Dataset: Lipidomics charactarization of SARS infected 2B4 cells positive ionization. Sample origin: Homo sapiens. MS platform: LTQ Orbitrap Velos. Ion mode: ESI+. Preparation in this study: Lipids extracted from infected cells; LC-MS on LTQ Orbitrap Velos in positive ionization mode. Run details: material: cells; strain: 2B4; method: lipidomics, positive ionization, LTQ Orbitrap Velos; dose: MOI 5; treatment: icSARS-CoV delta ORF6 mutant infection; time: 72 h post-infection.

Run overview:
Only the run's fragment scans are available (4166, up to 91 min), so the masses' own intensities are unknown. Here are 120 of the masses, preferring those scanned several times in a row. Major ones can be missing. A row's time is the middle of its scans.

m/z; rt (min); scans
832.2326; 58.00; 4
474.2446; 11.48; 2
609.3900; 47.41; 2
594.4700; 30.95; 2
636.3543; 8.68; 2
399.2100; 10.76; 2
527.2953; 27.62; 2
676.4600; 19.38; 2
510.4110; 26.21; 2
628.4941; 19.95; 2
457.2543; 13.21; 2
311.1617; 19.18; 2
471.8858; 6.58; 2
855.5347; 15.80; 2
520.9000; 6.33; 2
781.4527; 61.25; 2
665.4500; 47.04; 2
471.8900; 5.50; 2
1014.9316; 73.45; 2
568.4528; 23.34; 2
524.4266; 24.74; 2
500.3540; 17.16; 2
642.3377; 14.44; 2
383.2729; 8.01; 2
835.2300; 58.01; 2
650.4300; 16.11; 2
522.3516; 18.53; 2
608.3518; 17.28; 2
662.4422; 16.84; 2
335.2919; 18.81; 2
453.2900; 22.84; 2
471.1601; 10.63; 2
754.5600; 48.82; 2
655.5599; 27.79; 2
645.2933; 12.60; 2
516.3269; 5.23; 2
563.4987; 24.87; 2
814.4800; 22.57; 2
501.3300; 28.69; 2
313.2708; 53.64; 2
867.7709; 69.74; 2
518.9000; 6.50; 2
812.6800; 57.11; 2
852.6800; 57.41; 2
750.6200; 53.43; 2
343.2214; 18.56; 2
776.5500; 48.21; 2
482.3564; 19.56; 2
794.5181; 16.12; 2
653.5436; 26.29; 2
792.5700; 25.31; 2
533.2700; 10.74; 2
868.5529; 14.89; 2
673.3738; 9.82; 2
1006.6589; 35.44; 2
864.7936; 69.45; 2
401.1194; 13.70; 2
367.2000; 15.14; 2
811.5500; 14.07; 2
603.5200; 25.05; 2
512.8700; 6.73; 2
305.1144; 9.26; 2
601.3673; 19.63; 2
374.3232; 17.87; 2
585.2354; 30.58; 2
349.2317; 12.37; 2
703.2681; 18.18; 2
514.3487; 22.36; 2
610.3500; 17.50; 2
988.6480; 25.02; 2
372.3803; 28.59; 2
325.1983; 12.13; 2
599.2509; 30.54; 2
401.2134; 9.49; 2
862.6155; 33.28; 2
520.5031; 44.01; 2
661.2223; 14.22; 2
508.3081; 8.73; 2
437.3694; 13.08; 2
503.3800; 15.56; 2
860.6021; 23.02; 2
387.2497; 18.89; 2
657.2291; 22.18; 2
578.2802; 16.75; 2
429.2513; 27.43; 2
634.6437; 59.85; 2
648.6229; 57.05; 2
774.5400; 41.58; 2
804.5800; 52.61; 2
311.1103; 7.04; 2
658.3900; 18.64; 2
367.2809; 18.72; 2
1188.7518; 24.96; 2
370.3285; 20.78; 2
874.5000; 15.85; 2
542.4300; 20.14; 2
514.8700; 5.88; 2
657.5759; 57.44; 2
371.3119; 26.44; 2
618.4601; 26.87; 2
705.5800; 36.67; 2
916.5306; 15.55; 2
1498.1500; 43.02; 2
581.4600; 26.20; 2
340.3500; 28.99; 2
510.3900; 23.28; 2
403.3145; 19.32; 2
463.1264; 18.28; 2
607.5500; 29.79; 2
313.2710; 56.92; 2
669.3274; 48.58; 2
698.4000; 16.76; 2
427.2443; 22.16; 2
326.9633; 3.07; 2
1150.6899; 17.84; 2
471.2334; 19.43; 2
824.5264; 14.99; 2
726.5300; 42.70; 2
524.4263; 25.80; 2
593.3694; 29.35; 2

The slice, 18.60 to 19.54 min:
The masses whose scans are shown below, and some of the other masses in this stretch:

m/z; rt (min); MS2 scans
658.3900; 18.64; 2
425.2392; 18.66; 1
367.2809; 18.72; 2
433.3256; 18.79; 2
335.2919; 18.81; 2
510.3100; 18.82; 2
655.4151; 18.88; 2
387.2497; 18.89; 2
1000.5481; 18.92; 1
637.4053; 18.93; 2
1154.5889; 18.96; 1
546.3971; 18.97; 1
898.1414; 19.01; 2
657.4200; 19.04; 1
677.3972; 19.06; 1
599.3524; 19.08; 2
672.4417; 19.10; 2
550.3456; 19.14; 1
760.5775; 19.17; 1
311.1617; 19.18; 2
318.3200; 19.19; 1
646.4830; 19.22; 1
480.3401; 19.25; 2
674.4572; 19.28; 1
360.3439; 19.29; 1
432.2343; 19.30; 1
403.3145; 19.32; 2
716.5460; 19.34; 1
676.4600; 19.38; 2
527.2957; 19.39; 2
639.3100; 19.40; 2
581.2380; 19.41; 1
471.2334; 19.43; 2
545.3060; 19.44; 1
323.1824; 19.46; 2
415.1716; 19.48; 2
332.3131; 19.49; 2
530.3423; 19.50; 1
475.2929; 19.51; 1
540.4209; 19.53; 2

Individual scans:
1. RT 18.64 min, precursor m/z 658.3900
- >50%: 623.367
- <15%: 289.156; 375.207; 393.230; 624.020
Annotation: The ion is C37H56NO9+. A better scan would help confirm this. Some main peaks are unassigned, so the spectrum may be mixed.

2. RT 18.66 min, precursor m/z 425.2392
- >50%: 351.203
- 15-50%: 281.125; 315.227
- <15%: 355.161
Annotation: Candidate ion formulas, none certain: C25H33N2O4+, score 0.62; C21H39NaO5P+, score 0.15. If right, neutral C25H32N2O4, [M+H]+. Assuming C25H33N2O4+: fragments: 355.161 C20H23N2O4+, 351.203 C22H27N2O2+, 281.125 C17H17N2O2+.

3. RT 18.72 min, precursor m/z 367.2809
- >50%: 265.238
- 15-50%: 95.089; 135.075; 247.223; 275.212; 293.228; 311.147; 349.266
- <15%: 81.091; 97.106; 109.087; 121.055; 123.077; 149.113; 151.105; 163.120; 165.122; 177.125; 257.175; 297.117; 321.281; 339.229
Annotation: Ion formula probably C22H39O4+. A better scan would help confirm this.

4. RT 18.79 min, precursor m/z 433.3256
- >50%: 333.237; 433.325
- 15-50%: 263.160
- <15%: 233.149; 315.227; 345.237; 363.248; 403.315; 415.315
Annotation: Candidate ion formulas, none certain: C25H46NaO4+, score 0.23.

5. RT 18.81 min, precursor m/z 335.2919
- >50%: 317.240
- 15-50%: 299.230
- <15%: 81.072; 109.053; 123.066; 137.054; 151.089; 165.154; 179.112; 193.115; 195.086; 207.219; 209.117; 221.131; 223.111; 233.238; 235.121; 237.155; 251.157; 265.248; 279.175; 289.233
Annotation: The ion is C22H39O2+. A better scan would help confirm this. Some main peaks are unassigned, so the spectrum may be mixed.

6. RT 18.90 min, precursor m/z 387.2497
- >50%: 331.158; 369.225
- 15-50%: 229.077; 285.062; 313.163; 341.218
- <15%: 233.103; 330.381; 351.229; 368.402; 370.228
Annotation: Ion formula probably C24H35O4+. A better scan would help confirm this. Some main peaks are unassigned, so the spectrum may be mixed.

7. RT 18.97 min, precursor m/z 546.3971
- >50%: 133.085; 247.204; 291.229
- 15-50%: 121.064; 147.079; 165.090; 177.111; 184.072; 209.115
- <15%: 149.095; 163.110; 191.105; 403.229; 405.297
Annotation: Tentatively CCCCCCCCCc1ccc(OCCOCCOCCOCCOCCOCCOCCO)cc1 or a related isomer (C29H52O8, [M+NH4]+). Estimated probability 0.51.
Candidates for C29H52O8 [M+NH4]+, with the chance of each:
  CCCCCCCCCc1ccc(OCCOCCOCCOCCOCCOCCOCCO)cc1, p=11%
  CCCCCCC(C)(C)c1ccc(OCCOCCOCCOCCOCCOCCOCCO)cc1, p=11%
  other, p=78%
Assigned peaks:
  121.064: C8H9O+
  147.079: C10H11O+
  149.095: C10H13O+
  163.110: C11H15O+
  165.090: C10H13O2+
  191.105: C12H15O2+
  209.115: C12H17O3+
  247.204: C17H27O+
  291.229: C19H31O2+
  403.229: C20H35O8+

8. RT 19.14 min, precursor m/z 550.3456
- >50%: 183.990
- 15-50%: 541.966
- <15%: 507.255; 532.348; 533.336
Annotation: Ion formula probably C27H53NO8P+. Estimated probability 0.60.
Assigned peaks:
  183.990: C7H5O4P+•

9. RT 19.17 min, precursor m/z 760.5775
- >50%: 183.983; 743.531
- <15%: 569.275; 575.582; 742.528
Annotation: Ion formula probably C42H83NO8P+. A better scan would help confirm this. Some main peaks are unassigned, so the spectrum may be mixed.

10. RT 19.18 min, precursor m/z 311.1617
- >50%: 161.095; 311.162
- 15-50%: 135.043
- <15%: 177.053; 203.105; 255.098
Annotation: [M+H]+ of Avobenzone (C20H22O3); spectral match. C(C(=O)c1ccc(OC)cc1)C(=O)c1ccc(C(C)(C)C)cc1 Isomers are not excluded. Compound class: Phenylpropanoids and polyketides / Linear 1,3-diarylpropanoids.
Assigned peaks:
  135.043: C8H7O2+ methylenedioxybenzyl or methoxybenzoyl
  161.095: C11H13O+
  177.053: C10H9O3+
  203.105: C13H15O2+
  311.162: C20H23O3+ precursor

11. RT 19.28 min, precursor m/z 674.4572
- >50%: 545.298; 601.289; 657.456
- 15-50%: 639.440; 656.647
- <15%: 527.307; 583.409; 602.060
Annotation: Ion formula probably C39H64NO8+. A better scan would help confirm this.

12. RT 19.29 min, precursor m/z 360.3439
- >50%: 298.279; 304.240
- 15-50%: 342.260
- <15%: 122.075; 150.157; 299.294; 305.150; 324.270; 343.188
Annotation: Ion formula probably C21H46NO3+. A better scan would help confirm this.

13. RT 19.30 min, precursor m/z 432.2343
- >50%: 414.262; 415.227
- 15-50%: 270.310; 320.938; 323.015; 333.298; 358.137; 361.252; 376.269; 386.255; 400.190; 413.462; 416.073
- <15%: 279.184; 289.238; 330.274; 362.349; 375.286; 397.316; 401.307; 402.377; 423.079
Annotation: Ion formula probably C24H34NO6+. A better scan would help confirm this. Some main peaks are unassigned, so the spectrum may be mixed.

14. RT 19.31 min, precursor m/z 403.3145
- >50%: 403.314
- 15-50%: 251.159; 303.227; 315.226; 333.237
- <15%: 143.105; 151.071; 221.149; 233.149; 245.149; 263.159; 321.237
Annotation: Candidate ion formulas, none certain: C24H44NaO3+, score 0.11.

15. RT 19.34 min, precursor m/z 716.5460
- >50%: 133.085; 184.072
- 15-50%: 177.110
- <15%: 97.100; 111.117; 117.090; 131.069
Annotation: By mass alone: 133.085 C6H13O3+, 131.069 C6H11O3+, 117.090 C6H13O2+, 111.117 C8H15+.

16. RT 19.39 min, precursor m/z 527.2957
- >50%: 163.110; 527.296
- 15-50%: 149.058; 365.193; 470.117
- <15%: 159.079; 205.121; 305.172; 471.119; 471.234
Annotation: C31H43O7+; most likely C31H42O7 as [M+H]+. No structure assigned. Estimated probability 0.85.
Candidates, with the chance of each:
  CC(C)(C)c1cc(CCC(=O)OCC2(COC(=O)CCc3ccc(O)c(C(C)(C)C)c3)COC2)ccc1O as [M+H]+ (in silico), p=17%
  CC(C)(C)c1cc(CCC(=O)OCC(CO)(CO)COC(=O)CCc2ccc(O)c(C(C)(C)C)c2)ccc1O as [M+H-H2O]+, p=10%
  other, p=73%
Assigned peaks:
  149.058: C9H9O2+
  159.079: C11H11O+
  163.110: C11H15O+
  205.121: C13H17O2+
  305.172: C18H25O4+
  365.193: C20H29O6+
  471.234: C27H35O7+
  527.296: C31H43O7+ precursor

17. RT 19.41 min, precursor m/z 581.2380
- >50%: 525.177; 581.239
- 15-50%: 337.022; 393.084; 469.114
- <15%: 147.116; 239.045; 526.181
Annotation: Losses from the precursor: C4H8 to 525.177. By mass alone: 147.116 C11H15+.

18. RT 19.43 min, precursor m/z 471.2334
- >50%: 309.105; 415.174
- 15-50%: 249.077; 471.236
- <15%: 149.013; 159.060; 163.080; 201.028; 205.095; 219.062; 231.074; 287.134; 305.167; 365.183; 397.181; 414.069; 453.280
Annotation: The ion is C27H35O7+. A better scan would help confirm this.

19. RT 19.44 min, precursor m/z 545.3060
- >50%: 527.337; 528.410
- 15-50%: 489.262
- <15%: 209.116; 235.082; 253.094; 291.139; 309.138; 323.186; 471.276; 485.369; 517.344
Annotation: Ion formula probably C31H45O8+. Another ion of the same compound would help confirm this. Some main peaks are unassigned, so the spectrum may be mixed.

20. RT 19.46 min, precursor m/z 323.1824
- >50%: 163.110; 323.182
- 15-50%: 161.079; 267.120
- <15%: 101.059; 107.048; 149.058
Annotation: Ion formula probably C18H27O5+. Estimated probability 0.60.
Candidates for C18H26O5 [M+H]+, with the chance of each:
  CC(C)(C)c1cc(CCC(=O)OCC2(CO)COC2)ccc1O (in silico), p=14%
  other, p=86%
Assigned peaks:
  101.059: C5H9O2+
  107.048: C7H7O+
  149.058: C9H9O2+
  161.079: C7H13O4+
  163.110: C11H15O+
  267.120: C14H19O5+
  323.182: C18H27O5+ precursor

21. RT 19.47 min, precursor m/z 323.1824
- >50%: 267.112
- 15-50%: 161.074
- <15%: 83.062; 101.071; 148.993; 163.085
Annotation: Ion formula probably C18H27O5+. A better scan would help confirm this. Some main peaks are unassigned, so the spectrum may be mixed.

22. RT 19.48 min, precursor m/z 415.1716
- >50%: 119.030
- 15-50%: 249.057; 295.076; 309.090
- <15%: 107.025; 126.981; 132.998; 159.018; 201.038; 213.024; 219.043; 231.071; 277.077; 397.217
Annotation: The ion is C23H27O7+. A better scan would help confirm this. Some main peaks are unassigned, so the spectrum may be mixed.

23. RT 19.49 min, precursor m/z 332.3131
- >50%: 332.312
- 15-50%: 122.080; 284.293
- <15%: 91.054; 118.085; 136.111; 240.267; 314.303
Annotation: Ion formula probably C19H42NO3+. Estimated probability 0.62.
Assigned peaks:
  91.054: C7H7+
  118.085: C5H12NO2+
  122.080: C4H12NO3+
  136.111: C9H14N+
  240.267: C16H34N+
  284.293: C18H38NO+
  314.303: C19H40NO2+
  332.312: C19H42NO3+ precursor

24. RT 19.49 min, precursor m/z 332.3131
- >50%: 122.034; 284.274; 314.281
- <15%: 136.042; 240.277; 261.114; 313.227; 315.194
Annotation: Ion formula probably C19H42NO3+. A better scan would help confirm this.

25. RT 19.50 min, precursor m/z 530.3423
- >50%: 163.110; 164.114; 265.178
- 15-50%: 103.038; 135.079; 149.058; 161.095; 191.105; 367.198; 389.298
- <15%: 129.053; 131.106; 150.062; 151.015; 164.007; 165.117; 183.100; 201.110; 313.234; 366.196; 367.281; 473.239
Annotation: By mass alone: 163.110 C11H15O+, 135.079 C9H11O+, 131.106 C7H15O2+, 129.053 C6H9O3+, 103.038 C4H7O3+.

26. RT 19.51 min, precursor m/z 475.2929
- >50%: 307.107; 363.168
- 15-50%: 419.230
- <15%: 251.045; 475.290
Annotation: C28H44O4P+; most likely C28H43O4P as [M+H]+. No structure assigned. Estimated probability 0.99. Likely class: Organic phosphoric acids and derivatives.
Candidates for C28H43O4P [M+H]+, with the chance of each:
  bis(2,4-ditert-butylphenyl) hydrogen phosphate, CC(C)(C)c1ccc(OP(=O)(O)Oc2ccc(C(C)(C)C)cc2C(C)(C)C)c(C(C)(C)C)c1, p=35%
  other, p=65%
Assigned peaks:
  251.045: C12H12O4P+
  307.107: C16H20O4P+
  363.168: C20H28O4P+
  419.230: C24H36O4P+
  475.290: C28H44O4P+ precursor

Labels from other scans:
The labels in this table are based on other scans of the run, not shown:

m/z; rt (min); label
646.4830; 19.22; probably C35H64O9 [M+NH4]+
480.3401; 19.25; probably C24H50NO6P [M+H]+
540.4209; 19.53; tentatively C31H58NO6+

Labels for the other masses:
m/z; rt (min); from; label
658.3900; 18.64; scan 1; probably C37H56NO9+ (the spectrum may be mixed)
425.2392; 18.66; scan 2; unknown
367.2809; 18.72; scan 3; tentatively C22H39O4+
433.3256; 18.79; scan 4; unknown
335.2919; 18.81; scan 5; probably C22H39O2+ (the spectrum may be mixed)
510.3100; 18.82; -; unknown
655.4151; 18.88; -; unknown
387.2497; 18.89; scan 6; tentatively C24H35O4+ (the spectrum may be mixed)
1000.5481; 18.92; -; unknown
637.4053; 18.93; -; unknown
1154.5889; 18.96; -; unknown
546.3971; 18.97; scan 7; tentatively CCCCCCCCCc1ccc(OCCOCCOCCOCCOCCOCCOCCO)cc1 or an isomer, C29H52O8 [M+NH4]+, usually a lab contaminant
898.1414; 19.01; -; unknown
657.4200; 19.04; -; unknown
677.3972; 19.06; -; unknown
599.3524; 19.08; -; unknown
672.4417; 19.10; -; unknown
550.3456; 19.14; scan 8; tentatively C27H53NO8P+
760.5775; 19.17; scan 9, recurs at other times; tentatively C42H83NO8P+ (the spectrum may be mixed) (perhaps background, or a peak's tail)
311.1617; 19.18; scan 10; putatively Avobenzone, C20H22O3 [M+H]+
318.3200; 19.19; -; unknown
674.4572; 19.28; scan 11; tentatively C39H64NO8+
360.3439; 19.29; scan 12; tentatively C21H46NO3+
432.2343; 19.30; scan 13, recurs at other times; tentatively C24H34NO6+ (the spectrum may be mixed) (perhaps background, or a peak's tail)
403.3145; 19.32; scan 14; unknown
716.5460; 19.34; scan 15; unknown
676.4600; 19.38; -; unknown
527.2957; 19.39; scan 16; probably C31H42O7 [M+H]+
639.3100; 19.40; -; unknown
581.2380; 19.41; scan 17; unknown
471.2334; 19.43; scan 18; probably C27H35O7+
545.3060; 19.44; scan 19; tentatively C31H45O8+ (the spectrum may be mixed)
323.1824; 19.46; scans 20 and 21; tentatively C18H27O5+
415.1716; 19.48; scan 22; probably C23H27O7+ (the spectrum may be mixed)
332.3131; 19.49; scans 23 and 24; tentatively C19H42NO3+
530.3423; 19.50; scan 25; unknown
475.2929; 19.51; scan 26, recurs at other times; probably C28H43O4P [M+H]+ (perhaps background, or a peak's tail)